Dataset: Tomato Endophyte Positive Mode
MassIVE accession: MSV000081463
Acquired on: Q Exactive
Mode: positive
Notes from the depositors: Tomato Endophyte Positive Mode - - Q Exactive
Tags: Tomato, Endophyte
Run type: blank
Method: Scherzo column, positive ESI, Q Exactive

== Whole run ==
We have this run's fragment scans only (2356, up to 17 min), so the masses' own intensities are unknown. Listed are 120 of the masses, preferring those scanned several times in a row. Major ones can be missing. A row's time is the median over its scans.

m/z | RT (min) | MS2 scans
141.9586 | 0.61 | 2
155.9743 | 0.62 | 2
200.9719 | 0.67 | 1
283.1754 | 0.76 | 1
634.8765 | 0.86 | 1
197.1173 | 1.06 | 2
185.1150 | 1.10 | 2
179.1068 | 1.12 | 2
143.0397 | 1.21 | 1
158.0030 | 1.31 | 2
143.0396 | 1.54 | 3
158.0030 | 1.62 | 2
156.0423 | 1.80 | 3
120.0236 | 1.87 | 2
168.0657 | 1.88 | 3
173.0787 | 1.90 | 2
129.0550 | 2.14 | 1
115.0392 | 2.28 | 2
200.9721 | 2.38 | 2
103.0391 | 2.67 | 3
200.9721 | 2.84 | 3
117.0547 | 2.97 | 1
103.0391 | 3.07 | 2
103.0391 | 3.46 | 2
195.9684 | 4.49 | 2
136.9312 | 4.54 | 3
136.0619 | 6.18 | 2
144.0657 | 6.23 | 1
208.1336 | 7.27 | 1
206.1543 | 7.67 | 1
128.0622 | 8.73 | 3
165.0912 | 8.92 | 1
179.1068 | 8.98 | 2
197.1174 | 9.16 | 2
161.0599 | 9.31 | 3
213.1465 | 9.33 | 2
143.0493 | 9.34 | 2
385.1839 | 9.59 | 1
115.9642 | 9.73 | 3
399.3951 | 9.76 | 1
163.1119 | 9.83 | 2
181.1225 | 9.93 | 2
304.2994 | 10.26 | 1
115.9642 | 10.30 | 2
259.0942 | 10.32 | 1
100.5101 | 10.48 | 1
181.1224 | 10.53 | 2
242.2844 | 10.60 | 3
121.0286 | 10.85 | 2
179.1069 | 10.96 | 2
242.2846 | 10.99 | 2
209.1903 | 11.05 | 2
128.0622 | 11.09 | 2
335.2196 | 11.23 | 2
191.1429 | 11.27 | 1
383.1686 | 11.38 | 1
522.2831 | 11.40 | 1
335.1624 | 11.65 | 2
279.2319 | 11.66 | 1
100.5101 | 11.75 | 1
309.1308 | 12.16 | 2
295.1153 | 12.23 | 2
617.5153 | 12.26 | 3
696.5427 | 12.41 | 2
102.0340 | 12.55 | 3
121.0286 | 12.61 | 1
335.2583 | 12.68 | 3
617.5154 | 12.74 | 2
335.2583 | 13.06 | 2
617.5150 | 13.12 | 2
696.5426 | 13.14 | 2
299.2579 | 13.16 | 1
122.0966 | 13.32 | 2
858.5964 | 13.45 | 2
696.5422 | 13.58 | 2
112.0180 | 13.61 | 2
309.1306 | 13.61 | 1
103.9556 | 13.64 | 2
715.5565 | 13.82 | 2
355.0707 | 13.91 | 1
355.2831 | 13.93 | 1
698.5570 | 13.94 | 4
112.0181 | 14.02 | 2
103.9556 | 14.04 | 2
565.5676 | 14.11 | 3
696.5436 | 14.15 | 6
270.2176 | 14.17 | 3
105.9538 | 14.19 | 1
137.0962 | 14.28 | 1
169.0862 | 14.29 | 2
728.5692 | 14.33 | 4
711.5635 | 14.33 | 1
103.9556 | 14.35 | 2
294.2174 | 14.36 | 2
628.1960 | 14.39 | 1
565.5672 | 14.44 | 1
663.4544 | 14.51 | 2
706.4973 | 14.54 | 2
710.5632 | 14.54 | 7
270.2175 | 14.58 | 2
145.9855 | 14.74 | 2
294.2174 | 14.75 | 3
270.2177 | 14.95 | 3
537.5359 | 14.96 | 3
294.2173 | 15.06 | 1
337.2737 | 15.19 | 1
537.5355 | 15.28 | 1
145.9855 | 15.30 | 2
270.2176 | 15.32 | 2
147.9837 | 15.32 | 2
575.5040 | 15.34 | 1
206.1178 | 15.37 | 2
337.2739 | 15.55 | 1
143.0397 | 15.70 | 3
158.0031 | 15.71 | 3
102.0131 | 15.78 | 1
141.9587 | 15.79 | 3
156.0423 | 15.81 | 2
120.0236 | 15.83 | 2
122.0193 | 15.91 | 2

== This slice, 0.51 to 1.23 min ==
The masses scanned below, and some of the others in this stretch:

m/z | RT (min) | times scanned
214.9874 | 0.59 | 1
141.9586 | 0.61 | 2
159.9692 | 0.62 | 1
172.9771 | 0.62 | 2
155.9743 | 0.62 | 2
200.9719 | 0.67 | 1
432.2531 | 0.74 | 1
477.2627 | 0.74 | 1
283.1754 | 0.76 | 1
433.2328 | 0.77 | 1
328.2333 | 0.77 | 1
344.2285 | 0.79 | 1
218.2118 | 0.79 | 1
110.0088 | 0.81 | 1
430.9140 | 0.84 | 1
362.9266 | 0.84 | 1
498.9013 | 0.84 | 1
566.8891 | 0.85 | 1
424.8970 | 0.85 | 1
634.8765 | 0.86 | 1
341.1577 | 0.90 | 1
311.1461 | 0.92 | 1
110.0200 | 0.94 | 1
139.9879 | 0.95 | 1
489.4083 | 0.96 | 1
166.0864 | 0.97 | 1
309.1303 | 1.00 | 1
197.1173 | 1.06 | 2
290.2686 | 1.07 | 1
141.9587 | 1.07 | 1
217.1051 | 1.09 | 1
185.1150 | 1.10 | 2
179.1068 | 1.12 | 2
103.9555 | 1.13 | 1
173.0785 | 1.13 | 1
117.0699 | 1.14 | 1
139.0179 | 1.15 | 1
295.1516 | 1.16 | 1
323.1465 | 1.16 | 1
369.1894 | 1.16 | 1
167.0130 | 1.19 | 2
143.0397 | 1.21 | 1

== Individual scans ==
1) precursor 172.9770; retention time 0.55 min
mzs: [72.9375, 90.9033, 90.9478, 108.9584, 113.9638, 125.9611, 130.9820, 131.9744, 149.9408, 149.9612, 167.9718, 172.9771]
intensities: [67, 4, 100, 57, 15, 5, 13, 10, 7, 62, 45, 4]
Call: Likely inorganic or metal-containing ion. (p = 0.80)

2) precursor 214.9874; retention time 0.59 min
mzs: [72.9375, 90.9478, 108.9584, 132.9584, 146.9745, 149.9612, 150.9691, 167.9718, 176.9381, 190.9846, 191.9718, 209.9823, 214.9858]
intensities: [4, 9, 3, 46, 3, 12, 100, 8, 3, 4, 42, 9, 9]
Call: Likely inorganic or metal-containing ion. (p = 0.80)

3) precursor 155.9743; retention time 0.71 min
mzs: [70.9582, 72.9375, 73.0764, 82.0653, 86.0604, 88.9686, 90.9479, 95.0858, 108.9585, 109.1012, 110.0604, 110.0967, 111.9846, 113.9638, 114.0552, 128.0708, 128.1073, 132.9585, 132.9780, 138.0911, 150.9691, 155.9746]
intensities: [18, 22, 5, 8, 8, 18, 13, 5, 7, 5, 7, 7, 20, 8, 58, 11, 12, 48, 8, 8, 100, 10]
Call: Likely inorganic or metal-containing ion. This scan alone may not settle the call. (p = 0.78)

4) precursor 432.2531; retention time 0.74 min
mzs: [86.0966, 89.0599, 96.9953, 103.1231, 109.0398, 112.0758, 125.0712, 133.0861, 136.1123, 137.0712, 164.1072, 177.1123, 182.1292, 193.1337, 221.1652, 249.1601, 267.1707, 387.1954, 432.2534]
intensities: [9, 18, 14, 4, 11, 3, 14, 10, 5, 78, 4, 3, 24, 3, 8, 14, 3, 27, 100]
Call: Mass differences fit C2H7N to 387.1954. By mass alone: 164.1072 C10H14NO+, 137.0712 C7H9N2O+, 136.1123 C9H14N+, 133.0861 C6H13O3+, 125.0712 C6H9N2O+, 109.0398 C5H5N2O+, 89.0599 C4H9O2+, 86.0966 C5H12N+. Commonly read as 89.0599 (polyethylene glycol unit), though other structures fit. Formula candidates: C20H38N3O5S+, score 0.48.

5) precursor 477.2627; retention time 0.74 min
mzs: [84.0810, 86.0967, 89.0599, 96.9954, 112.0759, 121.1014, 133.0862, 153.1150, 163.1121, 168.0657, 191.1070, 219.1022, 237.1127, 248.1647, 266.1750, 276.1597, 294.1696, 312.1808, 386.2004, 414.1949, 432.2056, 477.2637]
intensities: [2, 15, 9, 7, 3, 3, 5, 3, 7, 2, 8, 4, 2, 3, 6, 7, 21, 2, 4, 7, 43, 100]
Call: Mass differences fit C2H7N to 432.2056, C3H9NO2 to 386.2004. By mass alone: 168.0657 C8H10NO3+, 163.1121 C11H15O+, 133.0862 C6H13O3+, 121.1014 C9H13+, 112.0759 C6H10NO+, 89.0599 C4H9O2+, 86.0967 C5H12N+. Commonly read as 89.0599 (polyethylene glycol unit), 86.0967 (leucine or isoleucine immonium), though other structures fit.

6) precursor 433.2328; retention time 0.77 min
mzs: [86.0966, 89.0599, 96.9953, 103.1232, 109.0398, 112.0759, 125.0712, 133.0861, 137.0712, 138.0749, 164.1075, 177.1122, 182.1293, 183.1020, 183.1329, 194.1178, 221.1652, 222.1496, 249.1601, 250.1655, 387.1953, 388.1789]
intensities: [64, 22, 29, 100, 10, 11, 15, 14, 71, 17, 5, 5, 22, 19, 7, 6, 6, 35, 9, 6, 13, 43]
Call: By mass alone: 164.1075 C10H14NO+, 137.0712 C7H9N2O+, 133.0861 C6H13O3+, 125.0712 C6H9N2O+, 112.0759 C6H10NO+, 109.0398 C5H5N2O+, 103.1232 C5H15N2+, 89.0599 C4H9O2+, 86.0966 C5H12N+. Commonly read as 89.0599 (polyethylene glycol unit), 86.0966 (leucine or isoleucine immonium), though other structures fit.

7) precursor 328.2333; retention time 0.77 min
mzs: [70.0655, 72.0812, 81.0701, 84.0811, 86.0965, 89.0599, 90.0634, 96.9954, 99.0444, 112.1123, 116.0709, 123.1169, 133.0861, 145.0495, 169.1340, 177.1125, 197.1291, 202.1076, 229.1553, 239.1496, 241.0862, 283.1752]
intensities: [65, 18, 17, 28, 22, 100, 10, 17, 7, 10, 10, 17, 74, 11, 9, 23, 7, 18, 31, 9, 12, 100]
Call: Mass differences fit C2H7N to 283.1752. By mass alone: 169.1340 C9H17N2O+, 123.1169 C9H15+, 116.0709 C5H10NO2+, 112.1123 C7H14N+, 99.0444 C5H7O2+, 89.0599 C4H9O2+, 86.0965 C5H12N+, 84.0811 C5H10N+, 81.0701 C6H9+, 72.0812 C4H10N+, 70.0655 C4H8N+. Commonly read as 89.0599 (polyethylene glycol unit), 86.0965 (leucine or isoleucine immonium), 84.0811 (lysine or pipecolate immonium), though other structures fit.

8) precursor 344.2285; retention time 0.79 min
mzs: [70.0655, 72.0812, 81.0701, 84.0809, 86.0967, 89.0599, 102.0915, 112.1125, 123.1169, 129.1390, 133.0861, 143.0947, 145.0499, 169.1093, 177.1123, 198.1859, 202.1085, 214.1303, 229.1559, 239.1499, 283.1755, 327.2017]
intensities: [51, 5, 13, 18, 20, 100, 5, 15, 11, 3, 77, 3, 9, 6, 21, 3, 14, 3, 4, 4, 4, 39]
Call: The ion is C14H34NO8+. (p = 1.00). Class: Organooxygen compounds.
Peaks:
81.0701: C6H9+
89.0599: C4H9O2+
123.1169: C9H15+
133.0861: C6H13O3+
145.0499: C6H9O4+
177.1123: C8H17O4+
283.1755: C12H27O7+
327.2017: C14H31O8+

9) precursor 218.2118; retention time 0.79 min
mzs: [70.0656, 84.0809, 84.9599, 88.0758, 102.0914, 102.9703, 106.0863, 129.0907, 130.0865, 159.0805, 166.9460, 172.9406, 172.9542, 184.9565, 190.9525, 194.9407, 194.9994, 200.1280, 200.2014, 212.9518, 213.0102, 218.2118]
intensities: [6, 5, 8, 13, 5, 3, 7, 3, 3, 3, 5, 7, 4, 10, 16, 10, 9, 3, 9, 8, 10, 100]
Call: Best ion formula, uncertain: C12H28NO2+.

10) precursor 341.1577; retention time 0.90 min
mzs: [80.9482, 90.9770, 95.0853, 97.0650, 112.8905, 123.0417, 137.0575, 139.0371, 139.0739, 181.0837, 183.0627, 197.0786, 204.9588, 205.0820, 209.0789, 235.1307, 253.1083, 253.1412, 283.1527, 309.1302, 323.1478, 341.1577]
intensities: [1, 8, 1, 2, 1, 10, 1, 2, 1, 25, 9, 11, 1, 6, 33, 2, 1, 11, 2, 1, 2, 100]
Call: Best ion formula, uncertain: C15H26NaO7+. (p = 0.60).
Peaks:
97.0650: C6H9O+
123.0417: C5H8NaO2+
139.0371: C5H8NaO3+
139.0739: C6H12NaO2+
181.0837: C8H14NaO3+
183.0627: C7H12NaO4+
197.0786: C8H14NaO4+
209.0789: C9H14NaO4+
235.1307: C12H20NaO3+
253.1083: C13H17O5+
253.1412: C12H22NaO4+
283.1527: C13H24NaO5+
309.1302: C14H22NaO6+
323.1478: C15H24NaO6+
341.1577: C15H26NaO7+ (precursor)

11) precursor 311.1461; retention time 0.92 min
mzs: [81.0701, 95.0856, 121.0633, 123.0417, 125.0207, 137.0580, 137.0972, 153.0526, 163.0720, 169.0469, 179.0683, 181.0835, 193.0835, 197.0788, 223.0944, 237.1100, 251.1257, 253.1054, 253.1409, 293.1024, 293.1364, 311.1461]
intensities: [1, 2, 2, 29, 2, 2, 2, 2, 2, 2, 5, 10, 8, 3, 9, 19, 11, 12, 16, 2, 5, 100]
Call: C14H24NaO6+; most likely C14H24O6 as [M+Na]+. No structure assigned. (p = 0.87).
Peaks:
81.0701: C6H9+
95.0856: C7H11+
121.0633: C6H10NaO+
123.0417: C5H8NaO2+
125.0207: C4H6NaO3+
137.0580: C6H10NaO2+
137.0972: C9H13O+
153.0526: C6H10NaO3+
169.0469: C6H10NaO4+
179.0683: C8H12NaO3+
181.0835: C8H14NaO3+
193.0835: C9H14NaO3+
197.0788: C8H14NaO4+
223.0944: C10H16NaO4+
237.1100: C11H18NaO4+
251.1257: C12H20NaO4+
253.1054: C11H18NaO5+
253.1409: C12H22NaO4+
293.1364: C14H22NaO5+
311.1461: C14H24NaO6+ (precursor)

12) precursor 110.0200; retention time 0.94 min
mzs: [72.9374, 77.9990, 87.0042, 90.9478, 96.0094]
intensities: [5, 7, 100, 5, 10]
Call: Likely inorganic or metal-containing ion. (p = 0.92)

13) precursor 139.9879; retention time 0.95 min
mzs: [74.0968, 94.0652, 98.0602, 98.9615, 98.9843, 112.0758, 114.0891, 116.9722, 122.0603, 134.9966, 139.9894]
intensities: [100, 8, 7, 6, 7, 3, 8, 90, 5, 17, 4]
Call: Unassigned.

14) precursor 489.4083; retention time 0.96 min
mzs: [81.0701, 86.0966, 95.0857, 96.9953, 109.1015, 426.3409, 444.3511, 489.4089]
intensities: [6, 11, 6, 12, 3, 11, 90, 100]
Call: Mass differences fit C2H7N to 444.3511. By mass alone: 95.0857 C7H11+, 86.0966 C5H12N+, 81.0701 C6H9+. Formula candidates: C27H57N2O3S+, score 0.11.

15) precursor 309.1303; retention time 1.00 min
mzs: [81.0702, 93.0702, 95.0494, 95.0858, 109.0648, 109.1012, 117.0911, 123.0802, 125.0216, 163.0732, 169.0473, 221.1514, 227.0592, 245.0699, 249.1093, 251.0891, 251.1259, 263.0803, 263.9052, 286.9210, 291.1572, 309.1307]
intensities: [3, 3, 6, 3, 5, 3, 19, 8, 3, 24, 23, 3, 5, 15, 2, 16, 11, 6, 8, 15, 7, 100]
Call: Best ion formula, uncertain: C11H21N2O8+. This scan alone may not settle the call.

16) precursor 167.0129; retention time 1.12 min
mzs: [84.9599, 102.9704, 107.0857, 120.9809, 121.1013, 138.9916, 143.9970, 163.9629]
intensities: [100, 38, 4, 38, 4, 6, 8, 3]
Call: Likely inorganic or metal-containing ion. (p = 0.80)

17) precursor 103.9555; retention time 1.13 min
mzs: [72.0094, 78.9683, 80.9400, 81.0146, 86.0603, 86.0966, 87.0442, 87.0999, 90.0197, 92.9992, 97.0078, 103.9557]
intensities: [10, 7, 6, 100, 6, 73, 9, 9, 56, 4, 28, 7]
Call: Not annotated.

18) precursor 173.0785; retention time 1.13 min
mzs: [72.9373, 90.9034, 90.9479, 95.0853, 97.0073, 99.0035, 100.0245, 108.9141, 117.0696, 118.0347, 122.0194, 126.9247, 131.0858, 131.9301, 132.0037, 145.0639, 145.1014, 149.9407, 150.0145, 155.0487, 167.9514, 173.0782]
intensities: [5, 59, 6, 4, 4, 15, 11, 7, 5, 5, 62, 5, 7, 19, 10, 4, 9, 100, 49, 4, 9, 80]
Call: Best ion formula, uncertain: C6H14NaO4+. The call may need more than this one scan. Some main peaks are unassigned, so the spectrum may be mixed.

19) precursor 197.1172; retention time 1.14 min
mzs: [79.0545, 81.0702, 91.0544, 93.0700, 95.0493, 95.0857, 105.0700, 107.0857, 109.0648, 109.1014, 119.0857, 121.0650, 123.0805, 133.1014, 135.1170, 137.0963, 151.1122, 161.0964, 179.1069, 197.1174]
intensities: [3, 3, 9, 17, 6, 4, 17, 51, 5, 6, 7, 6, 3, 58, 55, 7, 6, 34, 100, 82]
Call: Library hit: Loliolide; C11H16O3; [M+H]+; C12=CC(=O)OC1(C)CC(O)CC2(C)C.
Peaks:
79.0545: C6H7+
81.0702: C6H9+
91.0544: C7H7+
93.0700: C7H9+
95.0493: C6H7O+
95.0857: C7H11+
105.0700: C8H9+
107.0857: C8H11+
109.0648: C7H9O+
109.1014: C8H13+
119.0857: C9H11+
121.0650: C8H9O+
123.0805: C8H11O+
133.1014: C10H13+
135.1170: C10H15+
137.0963: C9H13O+
151.1122: C10H15O+
161.0964: C11H13O+
179.1069: C11H15O2+
197.1174: C11H17O3+ (precursor)

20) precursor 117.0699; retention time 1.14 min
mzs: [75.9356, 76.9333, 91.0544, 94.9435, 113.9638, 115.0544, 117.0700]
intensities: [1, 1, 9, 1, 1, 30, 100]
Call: The ion is C9H9+.

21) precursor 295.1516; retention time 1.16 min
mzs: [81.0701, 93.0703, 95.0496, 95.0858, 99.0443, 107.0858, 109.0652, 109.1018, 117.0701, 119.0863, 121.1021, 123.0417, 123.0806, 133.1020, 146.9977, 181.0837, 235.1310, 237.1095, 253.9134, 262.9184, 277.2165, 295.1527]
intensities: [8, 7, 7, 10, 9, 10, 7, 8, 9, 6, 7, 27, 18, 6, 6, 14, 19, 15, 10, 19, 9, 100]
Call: Best ion formula, uncertain: C14H24NaO5+. (p = 0.59).
Peaks:
81.0701: C6H9+
93.0703: C7H9+
95.0496: C6H7O+
95.0858: C7H11+
99.0443: C5H7O2+
107.0858: C8H11+
109.0652: C7H9O+
109.1018: C8H13+
117.0701: C9H9+
119.0863: C9H11+
121.1021: C9H13+
123.0417: C5H8NaO2+
123.0806: C8H11O+
133.1020: C10H13+
181.0837: C8H14NaO3+
235.1310: C12H20NaO3+
237.1095: C11H18NaO4+
295.1527: C14H24NaO5+ (precursor)

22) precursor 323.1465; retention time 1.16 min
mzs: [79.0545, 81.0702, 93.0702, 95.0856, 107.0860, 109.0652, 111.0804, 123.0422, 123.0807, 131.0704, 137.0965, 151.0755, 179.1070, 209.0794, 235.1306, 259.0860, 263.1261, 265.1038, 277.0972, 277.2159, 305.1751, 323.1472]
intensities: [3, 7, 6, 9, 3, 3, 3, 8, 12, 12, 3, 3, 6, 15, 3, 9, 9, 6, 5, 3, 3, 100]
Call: Best ion formula, uncertain: C15H24NaO6+. (p = 0.88).
Peaks:
79.0545: C6H7+
81.0702: C6H9+
93.0702: C7H9+
95.0856: C7H11+
107.0860: C8H11+
109.0652: C7H9O+
111.0804: C7H11O+
123.0422: C5H8NaO2+
123.0807: C8H11O+
131.0704: C6H11O3+
137.0965: C9H13O+
151.0755: C9H11O2+
179.1070: C11H15O2+
209.0794: C9H14NaO4+
235.1306: C12H20NaO3+
263.1261: C13H20NaO4+
265.1038: C12H18NaO5+
323.1472: C15H24NaO6+ (precursor)

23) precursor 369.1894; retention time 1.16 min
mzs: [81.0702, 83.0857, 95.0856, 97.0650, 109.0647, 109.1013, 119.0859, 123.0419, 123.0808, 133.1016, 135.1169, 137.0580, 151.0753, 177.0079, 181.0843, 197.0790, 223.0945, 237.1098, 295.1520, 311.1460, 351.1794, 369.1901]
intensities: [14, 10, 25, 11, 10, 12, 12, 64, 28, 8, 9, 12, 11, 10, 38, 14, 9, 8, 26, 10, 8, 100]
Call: Mass differences fit H2O to 351.1794. Formula candidates: C17H30NaO7+, score 0.53. The first would be C17H30O7 as [M+Na]+. Under C17H30NaO7+: fragment formulas: 351.1794 C17H28NaO6+, 311.1460 C14H24NaO6+, 295.1520 C14H24NaO5+, 237.1098 C11H18NaO4+, 223.0945 C10H16NaO4+, 197.0790 C8H14NaO4+, 181.0843 C8H14NaO3+, 151.0753 C9H11O2+, 137.0580 C6H10NaO2+, 135.1169 C10H15+, 133.1016 C10H13+, 123.0808 C8H11O+, 123.0419 C5H8NaO2+, 119.0859 C9H11+, 109.1013 C8H13+, 109.0647 C7H9O+, 97.0650 C6H9O+, 95.0856 C7H11+, 83.0857 C6H11+, 81.0702 C6H9+.

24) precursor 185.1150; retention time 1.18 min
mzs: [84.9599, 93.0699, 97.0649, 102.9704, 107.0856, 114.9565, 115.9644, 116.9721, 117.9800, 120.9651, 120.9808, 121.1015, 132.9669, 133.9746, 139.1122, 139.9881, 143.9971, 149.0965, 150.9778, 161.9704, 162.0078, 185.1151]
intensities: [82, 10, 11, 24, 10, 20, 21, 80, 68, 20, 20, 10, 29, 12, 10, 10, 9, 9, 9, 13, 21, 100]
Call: Likely inorganic or metal-containing ion. This scan alone may not settle the call. (p = 0.78)

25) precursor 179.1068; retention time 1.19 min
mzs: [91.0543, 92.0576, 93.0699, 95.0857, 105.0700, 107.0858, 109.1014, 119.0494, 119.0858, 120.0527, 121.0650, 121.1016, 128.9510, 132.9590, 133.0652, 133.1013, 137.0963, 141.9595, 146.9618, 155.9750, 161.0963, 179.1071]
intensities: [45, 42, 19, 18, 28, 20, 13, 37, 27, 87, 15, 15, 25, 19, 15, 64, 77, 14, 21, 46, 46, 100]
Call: Comes out with scan 19, and the two masses fit one molecule, C11H16O3, as [M+H]+ there and [M+H-H2O]+ here. That would make the ion C11H15O2+.
Ranked candidates for C11H16O3 [M+H-H2O]+:
Loliolide, CC1(C)CC(O)CC2(C)OC(=O)C=C12: 0.11
other: 0.89
Peaks:
91.0543: C7H7+
93.0699: C7H9+
95.0857: C7H11+
105.0700: C8H9+
107.0858: C8H11+
109.1014: C8H13+
119.0494: C8H7O+
119.0858: C9H11+
121.0650: C8H9O+
121.1016: C9H13+
133.0652: C9H9O+
133.1013: C10H13+
137.0963: C9H13O+
161.0963: C11H13O+
179.1071: C11H15O2+ (precursor)

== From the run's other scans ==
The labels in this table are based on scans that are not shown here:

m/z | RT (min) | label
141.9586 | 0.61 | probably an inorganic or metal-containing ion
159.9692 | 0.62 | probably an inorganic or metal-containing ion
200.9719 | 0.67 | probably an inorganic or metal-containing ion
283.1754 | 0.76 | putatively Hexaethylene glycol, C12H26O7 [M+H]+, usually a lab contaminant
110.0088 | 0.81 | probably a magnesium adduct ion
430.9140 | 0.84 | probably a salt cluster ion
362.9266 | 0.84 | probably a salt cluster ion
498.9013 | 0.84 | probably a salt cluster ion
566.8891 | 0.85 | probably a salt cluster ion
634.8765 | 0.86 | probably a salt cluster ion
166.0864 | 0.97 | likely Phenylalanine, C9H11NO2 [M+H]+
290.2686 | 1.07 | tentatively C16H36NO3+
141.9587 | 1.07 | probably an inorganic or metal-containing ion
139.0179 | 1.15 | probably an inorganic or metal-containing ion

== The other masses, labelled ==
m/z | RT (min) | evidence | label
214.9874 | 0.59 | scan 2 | probably an inorganic or metal-containing ion
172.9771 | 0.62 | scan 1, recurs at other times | probably an inorganic or metal-containing ion (perhaps background, or a peak's tail)
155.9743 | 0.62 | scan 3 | probably an inorganic or metal-containing ion
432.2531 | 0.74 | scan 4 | not assigned
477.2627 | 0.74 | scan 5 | not assigned
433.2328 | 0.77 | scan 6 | not assigned
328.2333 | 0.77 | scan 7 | not assigned
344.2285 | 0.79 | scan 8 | C14H34NO8+
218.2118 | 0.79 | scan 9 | tentatively C12H28NO2+
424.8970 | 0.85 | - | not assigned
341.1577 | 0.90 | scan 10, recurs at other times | tentatively C15H26NaO7+ (perhaps background, or a peak's tail)
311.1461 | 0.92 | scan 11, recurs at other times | probably C14H24O6 [M+Na]+ (perhaps background, or a peak's tail)
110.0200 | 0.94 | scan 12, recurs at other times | probably an inorganic or metal-containing ion (perhaps background, or a peak's tail)
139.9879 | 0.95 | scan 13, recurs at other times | not assigned (perhaps background, or a peak's tail)
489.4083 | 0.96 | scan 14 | not assigned
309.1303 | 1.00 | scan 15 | tentatively C11H21N2O8+
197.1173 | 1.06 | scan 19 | putatively Loliolide, C11H16O3 [M+H]+
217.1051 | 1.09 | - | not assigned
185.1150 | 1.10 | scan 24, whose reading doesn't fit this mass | not assigned
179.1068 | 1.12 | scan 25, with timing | probably [M+H-H2O]+ of the molecule that gives 197.1173 (putatively Loliolide)
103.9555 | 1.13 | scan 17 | not assigned
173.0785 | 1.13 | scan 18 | tentatively C6H14NaO4+ (the spectrum may be mixed)
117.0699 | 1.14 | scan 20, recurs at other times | probably C9H9+ (perhaps background, or a peak's tail)
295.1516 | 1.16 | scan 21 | tentatively C14H24NaO5+
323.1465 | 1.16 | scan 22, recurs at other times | tentatively C15H24NaO6+ (perhaps background, or a peak's tail)
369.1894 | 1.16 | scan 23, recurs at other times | not assigned (perhaps background, or a peak's tail)
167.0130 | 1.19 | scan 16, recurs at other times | probably an inorganic or metal-containing ion (perhaps background, or a peak's tail)
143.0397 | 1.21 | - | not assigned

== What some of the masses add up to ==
- At 1.06 min, 2 masses probably come from one molecule, putatively Loliolide (C11H16O3): 197.1173 [M+H]+ and 179.1068 [M+H-H2O]+.